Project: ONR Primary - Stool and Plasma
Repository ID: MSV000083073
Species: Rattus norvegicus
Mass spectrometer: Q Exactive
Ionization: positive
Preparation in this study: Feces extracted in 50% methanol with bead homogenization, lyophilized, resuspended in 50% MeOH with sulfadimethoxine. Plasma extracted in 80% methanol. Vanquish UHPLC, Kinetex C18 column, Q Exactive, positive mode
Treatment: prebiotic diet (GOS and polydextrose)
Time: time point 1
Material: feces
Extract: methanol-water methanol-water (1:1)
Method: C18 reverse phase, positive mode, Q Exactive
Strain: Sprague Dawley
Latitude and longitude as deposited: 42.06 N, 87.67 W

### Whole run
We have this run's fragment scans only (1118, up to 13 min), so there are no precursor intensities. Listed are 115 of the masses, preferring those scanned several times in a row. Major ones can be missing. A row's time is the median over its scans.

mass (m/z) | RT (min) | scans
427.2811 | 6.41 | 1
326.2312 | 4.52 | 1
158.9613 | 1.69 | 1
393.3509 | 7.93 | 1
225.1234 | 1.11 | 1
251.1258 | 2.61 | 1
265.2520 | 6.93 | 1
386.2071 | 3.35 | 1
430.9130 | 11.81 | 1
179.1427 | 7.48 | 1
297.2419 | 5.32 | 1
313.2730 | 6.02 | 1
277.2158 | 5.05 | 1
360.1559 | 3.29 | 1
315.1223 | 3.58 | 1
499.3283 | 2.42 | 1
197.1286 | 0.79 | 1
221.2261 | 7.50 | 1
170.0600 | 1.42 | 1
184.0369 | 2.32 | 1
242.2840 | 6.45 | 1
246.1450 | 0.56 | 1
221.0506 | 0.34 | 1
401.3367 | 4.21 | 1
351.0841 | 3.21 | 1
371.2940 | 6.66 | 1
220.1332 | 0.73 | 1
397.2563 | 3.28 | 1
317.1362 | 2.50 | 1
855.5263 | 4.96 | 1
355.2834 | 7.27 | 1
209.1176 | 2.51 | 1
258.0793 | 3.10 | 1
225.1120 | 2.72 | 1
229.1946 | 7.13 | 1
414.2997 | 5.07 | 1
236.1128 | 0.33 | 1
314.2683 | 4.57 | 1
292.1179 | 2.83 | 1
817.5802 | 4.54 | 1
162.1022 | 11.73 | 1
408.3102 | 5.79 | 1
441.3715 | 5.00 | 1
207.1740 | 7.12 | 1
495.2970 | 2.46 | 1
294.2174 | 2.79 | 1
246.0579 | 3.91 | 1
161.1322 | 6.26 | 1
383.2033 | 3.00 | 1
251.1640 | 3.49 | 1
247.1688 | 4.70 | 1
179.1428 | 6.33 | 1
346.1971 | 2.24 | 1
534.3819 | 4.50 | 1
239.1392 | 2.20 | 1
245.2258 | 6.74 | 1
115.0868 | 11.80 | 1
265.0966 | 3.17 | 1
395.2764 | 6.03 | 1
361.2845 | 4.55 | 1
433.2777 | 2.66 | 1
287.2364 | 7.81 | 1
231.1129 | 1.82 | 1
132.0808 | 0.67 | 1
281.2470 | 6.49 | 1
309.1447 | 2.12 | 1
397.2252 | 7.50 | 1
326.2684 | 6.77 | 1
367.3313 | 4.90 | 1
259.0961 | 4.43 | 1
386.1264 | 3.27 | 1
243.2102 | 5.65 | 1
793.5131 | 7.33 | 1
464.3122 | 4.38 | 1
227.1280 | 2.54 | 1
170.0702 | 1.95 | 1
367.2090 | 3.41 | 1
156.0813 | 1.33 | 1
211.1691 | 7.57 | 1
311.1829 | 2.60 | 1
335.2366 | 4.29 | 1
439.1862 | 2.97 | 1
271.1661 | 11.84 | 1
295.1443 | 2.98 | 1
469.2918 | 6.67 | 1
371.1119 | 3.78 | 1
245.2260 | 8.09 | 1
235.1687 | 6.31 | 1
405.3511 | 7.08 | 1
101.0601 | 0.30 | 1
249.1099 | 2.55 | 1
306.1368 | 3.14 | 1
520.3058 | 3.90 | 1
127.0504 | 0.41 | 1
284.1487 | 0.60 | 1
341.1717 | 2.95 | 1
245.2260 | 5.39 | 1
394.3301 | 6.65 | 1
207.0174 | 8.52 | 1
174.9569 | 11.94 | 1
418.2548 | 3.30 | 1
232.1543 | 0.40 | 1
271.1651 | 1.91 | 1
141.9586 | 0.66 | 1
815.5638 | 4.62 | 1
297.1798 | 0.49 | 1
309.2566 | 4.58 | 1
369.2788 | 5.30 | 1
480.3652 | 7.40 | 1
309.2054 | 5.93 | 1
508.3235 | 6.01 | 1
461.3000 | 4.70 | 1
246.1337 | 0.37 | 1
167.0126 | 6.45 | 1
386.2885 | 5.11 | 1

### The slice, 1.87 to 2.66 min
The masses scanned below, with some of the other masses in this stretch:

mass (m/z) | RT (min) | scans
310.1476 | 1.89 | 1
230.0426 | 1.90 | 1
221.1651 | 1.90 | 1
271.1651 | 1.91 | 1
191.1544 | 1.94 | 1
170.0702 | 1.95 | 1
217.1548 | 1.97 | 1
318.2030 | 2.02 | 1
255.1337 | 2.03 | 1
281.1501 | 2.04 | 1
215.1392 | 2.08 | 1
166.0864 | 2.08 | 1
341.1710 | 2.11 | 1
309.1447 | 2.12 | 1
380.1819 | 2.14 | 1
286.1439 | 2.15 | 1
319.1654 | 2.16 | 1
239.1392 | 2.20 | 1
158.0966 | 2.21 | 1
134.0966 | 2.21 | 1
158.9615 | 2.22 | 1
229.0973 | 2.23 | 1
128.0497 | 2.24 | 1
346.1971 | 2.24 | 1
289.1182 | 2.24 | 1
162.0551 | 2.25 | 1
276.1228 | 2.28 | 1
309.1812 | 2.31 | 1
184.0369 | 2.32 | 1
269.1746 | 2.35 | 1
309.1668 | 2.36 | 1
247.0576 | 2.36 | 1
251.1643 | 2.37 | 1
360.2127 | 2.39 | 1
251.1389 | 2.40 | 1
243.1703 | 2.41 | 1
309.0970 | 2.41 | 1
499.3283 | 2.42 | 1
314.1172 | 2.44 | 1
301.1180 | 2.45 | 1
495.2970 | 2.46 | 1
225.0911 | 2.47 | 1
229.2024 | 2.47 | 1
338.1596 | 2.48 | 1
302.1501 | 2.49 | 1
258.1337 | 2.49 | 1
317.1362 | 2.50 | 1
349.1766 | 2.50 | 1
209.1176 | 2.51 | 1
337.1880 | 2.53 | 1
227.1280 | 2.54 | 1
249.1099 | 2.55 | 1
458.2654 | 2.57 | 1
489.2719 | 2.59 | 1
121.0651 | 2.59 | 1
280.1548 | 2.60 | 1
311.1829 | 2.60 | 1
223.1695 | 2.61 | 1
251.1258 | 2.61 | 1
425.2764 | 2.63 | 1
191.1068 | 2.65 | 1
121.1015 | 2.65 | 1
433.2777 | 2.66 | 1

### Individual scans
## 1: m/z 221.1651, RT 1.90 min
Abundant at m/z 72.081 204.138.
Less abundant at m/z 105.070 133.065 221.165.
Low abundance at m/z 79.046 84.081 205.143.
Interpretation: Ion C13H21N2O+, likely [M+H]+ of C13H20N2O; structure open. Estimated probability 1.00.
Assigned peaks:
- 221.165 = C13H21N2O+ precursor
- 204.138 = C13H18NO+
- 133.065 = C9H9O+
- 105.070 = C8H9+
- 84.081 = C5H10N+
- 72.081 = C4H10N+

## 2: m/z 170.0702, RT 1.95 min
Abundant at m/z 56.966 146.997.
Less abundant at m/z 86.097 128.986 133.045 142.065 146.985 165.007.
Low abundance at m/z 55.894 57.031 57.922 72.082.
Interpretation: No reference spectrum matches. No confident formula. Small ions: 142.065 C10H8N+.

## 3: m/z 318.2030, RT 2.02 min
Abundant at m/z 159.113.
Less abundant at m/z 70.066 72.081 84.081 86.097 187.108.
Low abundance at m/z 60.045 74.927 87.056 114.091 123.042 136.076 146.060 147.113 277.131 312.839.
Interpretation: Ion C14H28N3O5+, likely [M+H]+ of C14H27N3O5; structure open. Estimated probability 0.91. Class: Carboxylic acids and derivatives.
Assigned peaks:
- 187.108 = C8H15N2O3+
- 159.113 = C7H15N2O2+
- 147.113 = C6H15N2O2+
- 146.060 = C9H8NO+
- 136.076 = C8H10NO+
- 114.091 = C6H12NO+
- 87.056 = C3H7N2O+
- 86.097 = C5H12N+
- 84.081 = C5H10N+
- 72.081 = C4H10N+
- 70.066 = C4H8N+
- 60.045 = C2H6NO+
Structure candidates for C14H27N3O5 [M+H]+, most likely first:
- 0.20 Ser-Val-Ile, CCC(C)C(NC(=O)C(NC(=O)C(N)CO)C(C)C)C(=O)O
- 0.15 Ser-Val-Leu, CC(C)CC(NC(=O)C(NC(=O)C(N)CO)C(C)C)C(=O)O
- 0.07 Ser-Leu-Val, CC(C)CC(NC(=O)C(N)CO)C(=O)NC(C(=O)O)C(C)C
- 0.58 none of these

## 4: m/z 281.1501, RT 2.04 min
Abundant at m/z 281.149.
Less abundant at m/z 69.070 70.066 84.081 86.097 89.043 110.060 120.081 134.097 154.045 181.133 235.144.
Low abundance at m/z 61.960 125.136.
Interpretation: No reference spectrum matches. Formula candidates: C14H21N2O4+ 0.59. Top candidate: [M+H]+ of C14H20N2O4. If C14H21N2O4+: peaks explained: 235.144 C13H19N2O2+, 181.133 C10H17N2O+, 134.097 C9H12N+, 120.081 C8H10N+, 110.060 C6H8NO+, 86.097 C5H12N+, 84.081 C5H10N+, 70.066 C4H8N+, 69.070 C5H9+.

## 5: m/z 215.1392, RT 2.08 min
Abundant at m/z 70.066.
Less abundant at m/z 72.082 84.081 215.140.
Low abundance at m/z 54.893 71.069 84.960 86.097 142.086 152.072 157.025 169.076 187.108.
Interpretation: Ion C10H19N2O3+, likely [M+H]+ of C10H18N2O3; structure open. Estimated probability 0.96.
Assigned peaks:
- 215.140 = C10H19N2O3+ precursor
- 187.108 = C8H15N2O3+
- 142.086 = C7H12NO2+
- 86.097 = C5H12N+
- 84.081 = C5H10N+
- 72.082 = C4H10N+
- 70.066 = C4H8N+
Structure candidates for C10H18N2O3 [M+H]+, most likely first:
- 0.25 H-Pro-Val-OH, CC(C)C(NC(=O)C1CCCN1)C(=O)O
- 0.75 none of these

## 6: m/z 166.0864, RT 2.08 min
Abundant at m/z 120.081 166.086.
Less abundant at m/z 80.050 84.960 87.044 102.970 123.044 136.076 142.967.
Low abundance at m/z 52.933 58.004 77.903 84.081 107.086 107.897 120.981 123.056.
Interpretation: Ion C9H12NO2+, likely [M+H]+ of C9H11NO2; structure open. Estimated probability 0.90.
Assigned peaks:
- 166.086 = C9H12NO2+ precursor
- 136.076 = C8H10NO+
- 123.044 = C7H7O2+
- 120.081 = C8H10N+
- 107.086 = C8H11+
- 87.044 = C4H7O2+
- 84.081 = C5H10N+
- 80.050 = C5H6N+

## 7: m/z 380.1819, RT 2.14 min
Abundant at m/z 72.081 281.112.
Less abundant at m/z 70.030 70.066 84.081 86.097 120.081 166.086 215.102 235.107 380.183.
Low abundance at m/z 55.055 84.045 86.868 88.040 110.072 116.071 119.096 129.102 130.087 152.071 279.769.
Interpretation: [M+H]+ of C18H25N3O6; a weak lead is Val-Asp-Phe, CC(C)C(N)C(=O)NC(CC(=O)O)C(=O)NC(Cc1ccccc1)C(=O)O or something close to it. Estimated probability 0.55.
Assigned peaks:
- 380.183 = C18H26N3O6+ precursor
- 235.107 = C12H15N2O3+
- 166.086 = C9H12NO2+
- 152.071 = C8H10NO2+
- 130.087 = C6H12NO2+
- 129.102 = C6H13N2O+
- 120.081 = C8H10N+
- 116.071 = C5H10NO2+
- 110.072 = C5H8N3+
- 88.040 = C3H6NO2+
- 86.097 = C5H12N+
- 84.081 = C5H10N+
- 84.045 = C4H6NO+
- 72.081 = C4H10N+
- 70.066 = C4H8N+
- 70.030 = C3H4NO+
- 55.055 = C4H7+

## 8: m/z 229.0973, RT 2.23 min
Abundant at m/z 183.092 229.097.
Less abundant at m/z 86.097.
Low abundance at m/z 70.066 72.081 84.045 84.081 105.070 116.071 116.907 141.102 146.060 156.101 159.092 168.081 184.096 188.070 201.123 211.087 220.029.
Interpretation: Ion formula probably C13H13N2O2+. Estimated probability 0.76.
Assigned peaks:
- 229.097 = C13H13N2O2+ precursor
- 188.070 = C11H10NO2+
- 183.092 = C12H11N2+
- 146.060 = C9H8NO+
- 70.066 = C4H8N+
Structure candidates for C13H12N2O2 [M+H]+, most likely first:
- 0.32 CC1=NC(C(=O)O)Cc2c1[nH]c1ccccc21
- 0.68 none of these

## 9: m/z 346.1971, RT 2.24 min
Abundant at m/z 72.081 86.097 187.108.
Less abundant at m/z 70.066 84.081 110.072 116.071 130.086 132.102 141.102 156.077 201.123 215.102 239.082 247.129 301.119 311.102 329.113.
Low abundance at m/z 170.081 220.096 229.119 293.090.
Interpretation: Ion C15H28N3O6+, likely [M+H]+ of C15H27N3O6; structure open. Estimated probability 0.95.
Assigned peaks:
- 247.129 = C10H19N2O5+
- 229.119 = C10H17N2O4+
- 201.123 = C9H17N2O3+
- 187.108 = C8H15N2O3+
- 170.081 = C8H12NO3+
- 156.077 = C6H10N3O2+
- 141.102 = C7H13N2O+
- 132.102 = C6H14NO2+
- 130.086 = C6H12NO2+
- 116.071 = C5H10NO2+
- 110.072 = C5H8N3+
- 86.097 = C5H12N+
- 84.081 = C5H10N+
- 72.081 = C4H10N+
- 70.066 = C4H8N+
Structure candidates for C15H27N3O6 [M+H]+, most likely first:
- 0.09 Val-Asp-Ile, CCC(C)C(NC(=O)C(CC(=O)O)NC(=O)C(N)C(C)C)C(=O)O
- 0.07 Val-Asp-Leu, CC(C)CC(NC(=O)C(CC(=O)O)NC(=O)C(N)C(C)C)C(=O)O
- 0.84 none of these

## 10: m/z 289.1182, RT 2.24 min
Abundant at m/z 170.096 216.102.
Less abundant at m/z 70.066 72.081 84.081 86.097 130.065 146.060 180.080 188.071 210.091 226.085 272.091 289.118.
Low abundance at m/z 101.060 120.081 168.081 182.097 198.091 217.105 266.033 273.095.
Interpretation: Ion C15H17N2O4+, likely [M+H]+ of C15H16N2O4; structure open. Estimated probability 0.90.
Assigned peaks:
- 289.118 = C15H17N2O4+ precursor
- 272.091 = C15H14NO4+
- 216.102 = C13H14NO2+
- 210.091 = C14H12NO+
- 198.091 = C13H12NO+
- 188.071 = C11H10NO2+
- 182.097 = C13H12N+
- 170.096 = C12H12N+
- 168.081 = C12H10N+
- 146.060 = C9H8NO+
- 130.065 = C9H8N+
- 120.081 = C8H10N+
- 101.060 = C5H9O2+
- 86.097 = C5H12N+
- 84.081 = C5H10N+
- 72.081 = C4H10N+
- 70.066 = C4H8N+
Structure candidates for C15H16N2O4 [M+H]+, most likely first:
- 0.27 O=C(O)CCC1NC(C(=O)O)Cc2c1[nH]c1ccccc21
- 0.73 none of these

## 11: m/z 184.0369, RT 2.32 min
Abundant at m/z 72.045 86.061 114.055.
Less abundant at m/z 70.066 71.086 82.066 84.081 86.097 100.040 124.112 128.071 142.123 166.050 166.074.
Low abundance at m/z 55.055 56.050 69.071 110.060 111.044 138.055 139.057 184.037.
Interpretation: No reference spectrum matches. No confident formula. Precursor loses H3PO4 to 86.061. Small ions: 111.044 C6H7O2+, 100.040 C4H6NO2+, 86.061 C4H8NO+, 72.045 C3H6NO+, 70.066 C4H8N+.

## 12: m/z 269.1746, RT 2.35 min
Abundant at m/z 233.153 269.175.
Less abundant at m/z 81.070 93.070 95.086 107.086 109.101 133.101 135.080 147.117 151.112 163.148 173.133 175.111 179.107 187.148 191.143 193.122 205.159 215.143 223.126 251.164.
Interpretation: Ion C15H25O4+, likely [M+H]+ of C15H24O4; structure open. Estimated probability 0.89.
Assigned peaks:
- 269.175 = C15H25O4+ precursor
- 251.164 = C15H23O3+
- 233.153 = C15H21O2+
- 215.143 = C15H19O+
- 205.159 = C14H21O+
- 193.122 = C12H17O2+
- 191.143 = C13H19O+
- 187.148 = C14H19+
- 179.107 = C11H15O2+
- 173.133 = C13H17+
- 163.148 = C12H19+
- 151.112 = C10H15O+
- 147.117 = C11H15+
- 135.080 = C9H11O+
- 133.101 = C10H13+
- 109.101 = C8H13+
- 107.086 = C8H11+
- 95.086 = C7H11+
- 93.070 = C7H9+
- 81.070 = C6H9+
Structure candidates for C15H24O4 [M+H]+, most likely first:
- 0.10 Deoxydihydro-artemisinin, CC1CCC2C(C)C(O)OC3OC4(C)CCC1C32O4
- 0.03 CC1CCC2C(C)COC3OC4(C)CCC1C32OO4
- 0.87 none of these

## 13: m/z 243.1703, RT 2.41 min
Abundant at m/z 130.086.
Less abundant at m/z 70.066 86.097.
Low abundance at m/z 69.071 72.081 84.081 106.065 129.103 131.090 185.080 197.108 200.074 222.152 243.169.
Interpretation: Ion C12H23N2O3+, likely [M+H]+ of C12H22N2O3; structure open. Estimated probability 0.98.
Assigned peaks:
- 243.169 = C12H23N2O3+ precursor
- 130.086 = C6H12NO2+
- 86.097 = C5H12N+
- 84.081 = C5H10N+
- 70.066 = C4H8N+

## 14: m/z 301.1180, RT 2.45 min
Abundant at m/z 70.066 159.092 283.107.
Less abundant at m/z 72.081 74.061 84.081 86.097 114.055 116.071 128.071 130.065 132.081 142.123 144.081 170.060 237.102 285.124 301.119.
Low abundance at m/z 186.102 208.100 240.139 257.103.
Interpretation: Ion formula probably C16H17N2O4+. Estimated probability 0.58.
Assigned peaks:
- 301.119 = C16H17N2O4+ precursor
- 283.107 = C16H15N2O3+
- 237.102 = C15H13N2O+
- 170.060 = C11H8NO+
- 159.092 = C10H11N2+
- 144.081 = C10H10N+
- 132.081 = C9H10N+
- 130.065 = C9H8N+
- 128.071 = C6H10NO2+
- 116.071 = C5H10NO2+
- 114.055 = C5H8NO2+
- 84.081 = C5H10N+
- 74.061 = C3H8NO+
- 72.081 = C4H10N+
- 70.066 = C4H8N+

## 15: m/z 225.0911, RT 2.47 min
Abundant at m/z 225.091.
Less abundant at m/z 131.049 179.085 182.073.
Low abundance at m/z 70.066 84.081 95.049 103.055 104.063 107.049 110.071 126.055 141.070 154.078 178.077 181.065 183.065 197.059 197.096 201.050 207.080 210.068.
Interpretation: Precursor ion composition C15H13O2+; no structure assigned.
Assigned peaks:
- 225.091 = C15H13O2+ precursor
- 210.068 = C14H10O2+•
- 207.080 = C15H11O+
- 197.096 = C14H13O+
- 197.059 = C13H9O2+
- 182.073 = C13H10O+•
- 181.065 = C13H9O+
- 179.085 = C14H11+
- 178.077 = C14H10+•
- 154.078 = C12H10+•
- 141.070 = C11H9+
- 131.049 = C9H7O+
- 107.049 = C7H7O+
- 104.063 = C8H8+•
- 103.055 = C8H7+
- 95.049 = C6H7O+

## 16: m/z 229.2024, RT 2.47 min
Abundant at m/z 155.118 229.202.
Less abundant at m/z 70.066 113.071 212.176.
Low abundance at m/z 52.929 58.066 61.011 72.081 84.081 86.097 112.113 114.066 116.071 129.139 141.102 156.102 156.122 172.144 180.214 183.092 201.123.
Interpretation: Ion C11H25N4O+, likely [M+H]+ of C11H24N4O; structure open. Estimated probability 0.91.
Assigned peaks:
- 229.202 = C11H25N4O+ precursor
- 212.176 = C11H22N3O+
- 172.144 = C8H18N3O+
- 155.118 = C8H15N2O+
- 113.071 = C5H9N2O+
- 112.113 = C7H14N+
- 86.097 = C5H12N+
- 84.081 = C5H10N+
- 70.066 = C4H8N+
Structure candidates for C11H24N4O [M+H]+, most likely first:
- 0.15 NCCCNCCCCN1CCCNC1=O (in silico)
- 0.03 N-(3-aminopropyl)-N'-(3-isocyanatopropyl)butane-1,4-diamine, NCCCNCCCCNCCCN=C=O
- 0.82 none of these

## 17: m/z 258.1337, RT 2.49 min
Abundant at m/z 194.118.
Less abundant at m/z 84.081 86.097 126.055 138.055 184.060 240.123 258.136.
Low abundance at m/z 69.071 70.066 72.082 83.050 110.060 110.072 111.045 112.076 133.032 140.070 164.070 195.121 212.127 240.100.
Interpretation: Composition C12H20NO5+; not identified further. This ion alone may not settle the call. Estimated probability 0.91.
Assigned peaks:
- 258.136 = C12H20NO5+ precursor
- 240.123 = C12H18NO4+
- 194.118 = C11H16NO2+
- 184.060 = C8H10NO4+
- 164.070 = C9H10NO2+
- 138.055 = C7H8NO2+
- 126.055 = C6H8NO2+
- 111.045 = C6H7O2+
- 86.097 = C5H12N+
- 84.081 = C5H10N+
- 70.066 = C4H8N+

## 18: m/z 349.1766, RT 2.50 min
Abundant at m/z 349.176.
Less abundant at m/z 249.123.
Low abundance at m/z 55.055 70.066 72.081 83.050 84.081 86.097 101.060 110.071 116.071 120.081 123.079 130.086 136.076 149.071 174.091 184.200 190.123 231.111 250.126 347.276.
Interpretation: Composition C18H25N2O5+; not identified further. Estimated probability 0.93.
Assigned peaks:
- 349.176 = C18H25N2O5+ precursor
- 249.123 = C13H17N2O3+
- 190.123 = C12H16NO+
- 149.071 = C8H9N2O+
- 136.076 = C8H10NO+
- 130.086 = C6H12NO2+
- 120.081 = C8H10N+
- 116.071 = C5H10NO2+
- 101.060 = C5H9O2+
- 86.097 = C5H12N+
- 84.081 = C5H10N+
- 83.050 = C5H7O+
- 72.081 = C4H10N+
- 70.066 = C4H8N+
- 55.055 = C4H7+

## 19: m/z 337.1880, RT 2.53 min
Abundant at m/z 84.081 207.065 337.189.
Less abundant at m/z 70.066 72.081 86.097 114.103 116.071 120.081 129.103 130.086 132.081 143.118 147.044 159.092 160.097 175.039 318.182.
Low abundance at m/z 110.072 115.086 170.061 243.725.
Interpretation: [M+H]+ of C16H24N4O4; probably Sinapoylagmatine, COc1cc(C=CC(=O)NCCCCN=C(N)N)cc(OC)c1O or a near isomer. Estimated probability 0.74.
Assigned peaks:
- 337.189 = C16H25N4O4+ precursor
- 207.065 = C11H11O4+
- 175.039 = C10H7O3+
- 170.061 = C11H8NO+
- 159.092 = C10H11N2+
- 147.044 = C9H7O2+
- 143.118 = C7H15N2O+
- 132.081 = C9H10N+
- 130.086 = C6H12NO2+
- 129.103 = C6H13N2O+
- 120.081 = C8H10N+
- 116.071 = C5H10NO2+
- 115.086 = C5H11N2O+
- 114.103 = C5H12N3+
- 110.072 = C5H8N3+
- 86.097 = C5H12N+
- 84.081 = C5H10N+
- 72.081 = C4H10N+
- 70.066 = C4H8N+
Structure candidates for C16H24N4O4 [M+H]+, most likely first:
- 0.20 Sinapoylagmatine, COc1cc(C=CC(=O)NCCCCN=C(N)N)cc(OC)c1O
- 0.80 none of these

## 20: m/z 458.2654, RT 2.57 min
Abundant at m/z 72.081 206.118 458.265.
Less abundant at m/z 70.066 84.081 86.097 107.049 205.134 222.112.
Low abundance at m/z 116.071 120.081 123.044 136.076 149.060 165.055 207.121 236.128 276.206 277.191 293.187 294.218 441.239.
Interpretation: Ion C25H36N3O5+, likely [M+H]+ of C25H35N3O5; structure open. Estimated probability 0.97.
Assigned peaks:
- 458.265 = C25H36N3O5+ precursor
- 441.239 = C25H33N2O5+
- 294.218 = C16H28N3O2+
- 293.187 = C16H25N2O3+
- 277.191 = C16H25N2O2+
- 276.206 = C16H26N3O+
- 236.128 = C13H18NO3+
- 222.112 = C12H16NO3+
- 206.118 = C12H16NO2+
- 205.134 = C12H17N2O+
- 165.055 = C9H9O3+
- 149.060 = C9H9O2+
- 136.076 = C8H10NO+
- 123.044 = C7H7O2+
- 120.081 = C8H10N+
- 116.071 = C5H10NO2+
- 107.049 = C7H7O+
- 86.097 = C5H12N+
- 84.081 = C5H10N+
- 72.081 = C4H10N+
- 70.066 = C4H8N+
Structure candidates for C25H35N3O5 [M+H]+, most likely first:
- 0.10 NCCCCN(CCCNC(=O)CCc1ccc(O)cc1)C(=O)CCc1ccc(O)c(O)c1 (in silico)
- 0.06 NCCCCN(CCCNC(=O)CCc1ccc(O)c(O)c1)C(=O)CCc1ccc(O)cc1 (in silico)
- 0.84 none of these

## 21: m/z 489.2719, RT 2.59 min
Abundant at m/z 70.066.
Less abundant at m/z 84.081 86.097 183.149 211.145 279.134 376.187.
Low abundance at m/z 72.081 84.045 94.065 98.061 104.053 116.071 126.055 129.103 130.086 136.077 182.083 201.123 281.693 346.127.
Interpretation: Ion C25H37N4O6+, likely [M+H]+ of C25H36N4O6; structure open. Estimated probability 0.93.
Assigned peaks:
- 376.187 = C19H26N3O5+
- 279.134 = C14H19N2O4+
- 211.145 = C11H19N2O2+
- 183.149 = C10H19N2O+
- 136.077 = C8H10NO+
- 126.055 = C6H8NO2+
- 116.071 = C5H10NO2+
- 98.061 = C5H8NO+
- 86.097 = C5H12N+
- 84.081 = C5H10N+
- 72.081 = C4H10N+
- 70.066 = C4H8N+
Structure candidates for C25H36N4O6 [M+H]+, most likely first:
- 0.09 CCC(C)C(N)C(=O)N1CCCC1C(=O)N1CCCC1C(=O)NC(Cc1ccc(O)cc1)C(=O)O (in silico)
- 0.07 CC(C)CC(N)C(=O)N1CCCC1C(=O)N1CCCC1C(=O)NC(Cc1ccc(O)cc1)C(=O)O (in silico)
- 0.84 none of these

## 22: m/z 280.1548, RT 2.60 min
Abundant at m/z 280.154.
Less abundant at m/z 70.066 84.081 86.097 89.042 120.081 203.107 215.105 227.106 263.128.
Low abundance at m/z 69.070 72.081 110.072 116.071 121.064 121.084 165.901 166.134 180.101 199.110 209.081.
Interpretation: Ion formula probably C15H22NO4+. Estimated probability 0.74.
Assigned peaks:
- 280.154 = C15H22NO4+ precursor
- 263.128 = C15H19O4+
- 227.106 = C15H15O2+
- 209.081 = C11H13O4+
- 203.107 = C13H15O2+
- 180.101 = C10H14NO2+
- 121.064 = C8H9O+
- 120.081 = C8H10N+
- 116.071 = C5H10NO2+
- 86.097 = C5H12N+
- 84.081 = C5H10N+
- 72.081 = C4H10N+
- 70.066 = C4H8N+
- 69.070 = C5H9+

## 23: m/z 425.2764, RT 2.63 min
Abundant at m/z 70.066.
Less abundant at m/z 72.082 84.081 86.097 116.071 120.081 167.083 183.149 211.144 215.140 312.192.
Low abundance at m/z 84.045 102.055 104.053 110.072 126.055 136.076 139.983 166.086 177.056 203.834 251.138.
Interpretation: Ion C21H37N4O5+, likely [M+H]+ of C21H36N4O5; structure open. Estimated probability 0.96.
Assigned peaks:
- 312.192 = C15H26N3O4+
- 215.140 = C10H19N2O3+
- 211.144 = C11H19N2O2+
- 183.149 = C10H19N2O+
- 167.083 = C8H11N2O2+
- 166.086 = C9H12NO2+
- 136.076 = C8H10NO+
- 126.055 = C6H8NO2+
- 120.081 = C8H10N+
- 116.071 = C5H10NO2+
- 110.072 = C5H8N3+
- 102.055 = C4H8NO2+
- 86.097 = C5H12N+
- 84.081 = C5H10N+
- 84.045 = C4H6NO+
- 72.082 = C4H10N+
- 70.066 = C4H8N+
Structure candidates for C21H36N4O5 [M+H]+, most likely first:
- 0.12 CCC(C)C(N)C(=O)N1CCCC1C(=O)N1CCCC1C(=O)NC(C(=O)O)C(C)C (in silico)
- 0.06 CC(C)CC(N)C(=O)N1CCCC1C(=O)N1CCCC1C(=O)NC(C(=O)O)C(C)C (in silico)
- 0.82 none of these

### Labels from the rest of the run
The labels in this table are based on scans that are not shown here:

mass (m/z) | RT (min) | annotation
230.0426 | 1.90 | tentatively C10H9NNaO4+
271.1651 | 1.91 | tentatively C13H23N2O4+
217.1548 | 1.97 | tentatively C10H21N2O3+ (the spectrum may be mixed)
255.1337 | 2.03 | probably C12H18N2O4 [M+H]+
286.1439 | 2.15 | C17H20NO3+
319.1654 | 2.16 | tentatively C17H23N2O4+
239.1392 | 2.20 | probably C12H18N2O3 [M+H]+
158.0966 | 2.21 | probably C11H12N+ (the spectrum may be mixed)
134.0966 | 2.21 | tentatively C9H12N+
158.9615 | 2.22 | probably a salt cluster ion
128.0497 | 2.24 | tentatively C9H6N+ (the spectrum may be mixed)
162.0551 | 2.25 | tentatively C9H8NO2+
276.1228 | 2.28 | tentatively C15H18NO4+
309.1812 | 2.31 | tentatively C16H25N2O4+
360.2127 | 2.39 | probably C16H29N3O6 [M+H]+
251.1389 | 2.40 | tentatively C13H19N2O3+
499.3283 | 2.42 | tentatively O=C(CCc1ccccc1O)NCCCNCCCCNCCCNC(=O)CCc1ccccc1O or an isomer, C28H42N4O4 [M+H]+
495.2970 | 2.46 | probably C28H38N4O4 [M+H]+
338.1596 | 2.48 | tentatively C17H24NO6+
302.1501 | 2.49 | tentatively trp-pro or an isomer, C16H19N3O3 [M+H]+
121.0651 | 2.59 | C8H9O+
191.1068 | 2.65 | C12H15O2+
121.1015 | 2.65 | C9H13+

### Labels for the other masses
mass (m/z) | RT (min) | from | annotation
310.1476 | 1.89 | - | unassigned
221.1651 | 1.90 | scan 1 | probably C13H20N2O [M+H]+
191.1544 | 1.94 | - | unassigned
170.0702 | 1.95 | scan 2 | unassigned
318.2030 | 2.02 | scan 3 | probably C14H27N3O5 [M+H]+
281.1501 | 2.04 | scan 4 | unassigned
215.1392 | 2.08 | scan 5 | probably C10H18N2O3 [M+H]+
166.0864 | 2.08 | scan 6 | probably C9H11NO2 [M+H]+
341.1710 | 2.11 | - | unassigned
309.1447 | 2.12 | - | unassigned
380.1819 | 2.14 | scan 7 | tentatively Val-Asp-Phe or an isomer, C18H25N3O6 [M+H]+
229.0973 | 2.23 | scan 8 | tentatively C13H13N2O2+
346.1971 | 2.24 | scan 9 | probably C15H27N3O6 [M+H]+
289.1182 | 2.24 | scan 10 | probably C15H16N2O4 [M+H]+
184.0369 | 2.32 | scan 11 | unassigned
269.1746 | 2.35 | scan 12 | probably C15H24O4 [M+H]+
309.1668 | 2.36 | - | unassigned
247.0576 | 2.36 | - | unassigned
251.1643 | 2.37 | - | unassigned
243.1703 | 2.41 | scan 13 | probably C12H22N2O3 [M+H]+
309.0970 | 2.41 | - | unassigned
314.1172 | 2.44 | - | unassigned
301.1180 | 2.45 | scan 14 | tentatively C16H17N2O4+
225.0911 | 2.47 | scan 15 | C15H13O2+
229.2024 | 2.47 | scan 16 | probably C11H24N4O [M+H]+
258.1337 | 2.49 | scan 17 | probably C12H20NO5+
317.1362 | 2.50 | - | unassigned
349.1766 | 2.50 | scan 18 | C18H25N2O5+
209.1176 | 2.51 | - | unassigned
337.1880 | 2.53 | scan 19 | likely Sinapoylagmatine or an isomer, C16H24N4O4 [M+H]+
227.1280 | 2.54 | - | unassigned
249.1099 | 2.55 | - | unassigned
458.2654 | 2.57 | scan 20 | probably C25H35N3O5 [M+H]+
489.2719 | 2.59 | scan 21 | probably C25H36N4O6 [M+H]+
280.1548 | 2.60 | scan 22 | tentatively C15H22NO4+
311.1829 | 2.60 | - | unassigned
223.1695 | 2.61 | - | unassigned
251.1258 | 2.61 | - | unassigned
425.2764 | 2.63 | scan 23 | probably C21H36N4O5 [M+H]+
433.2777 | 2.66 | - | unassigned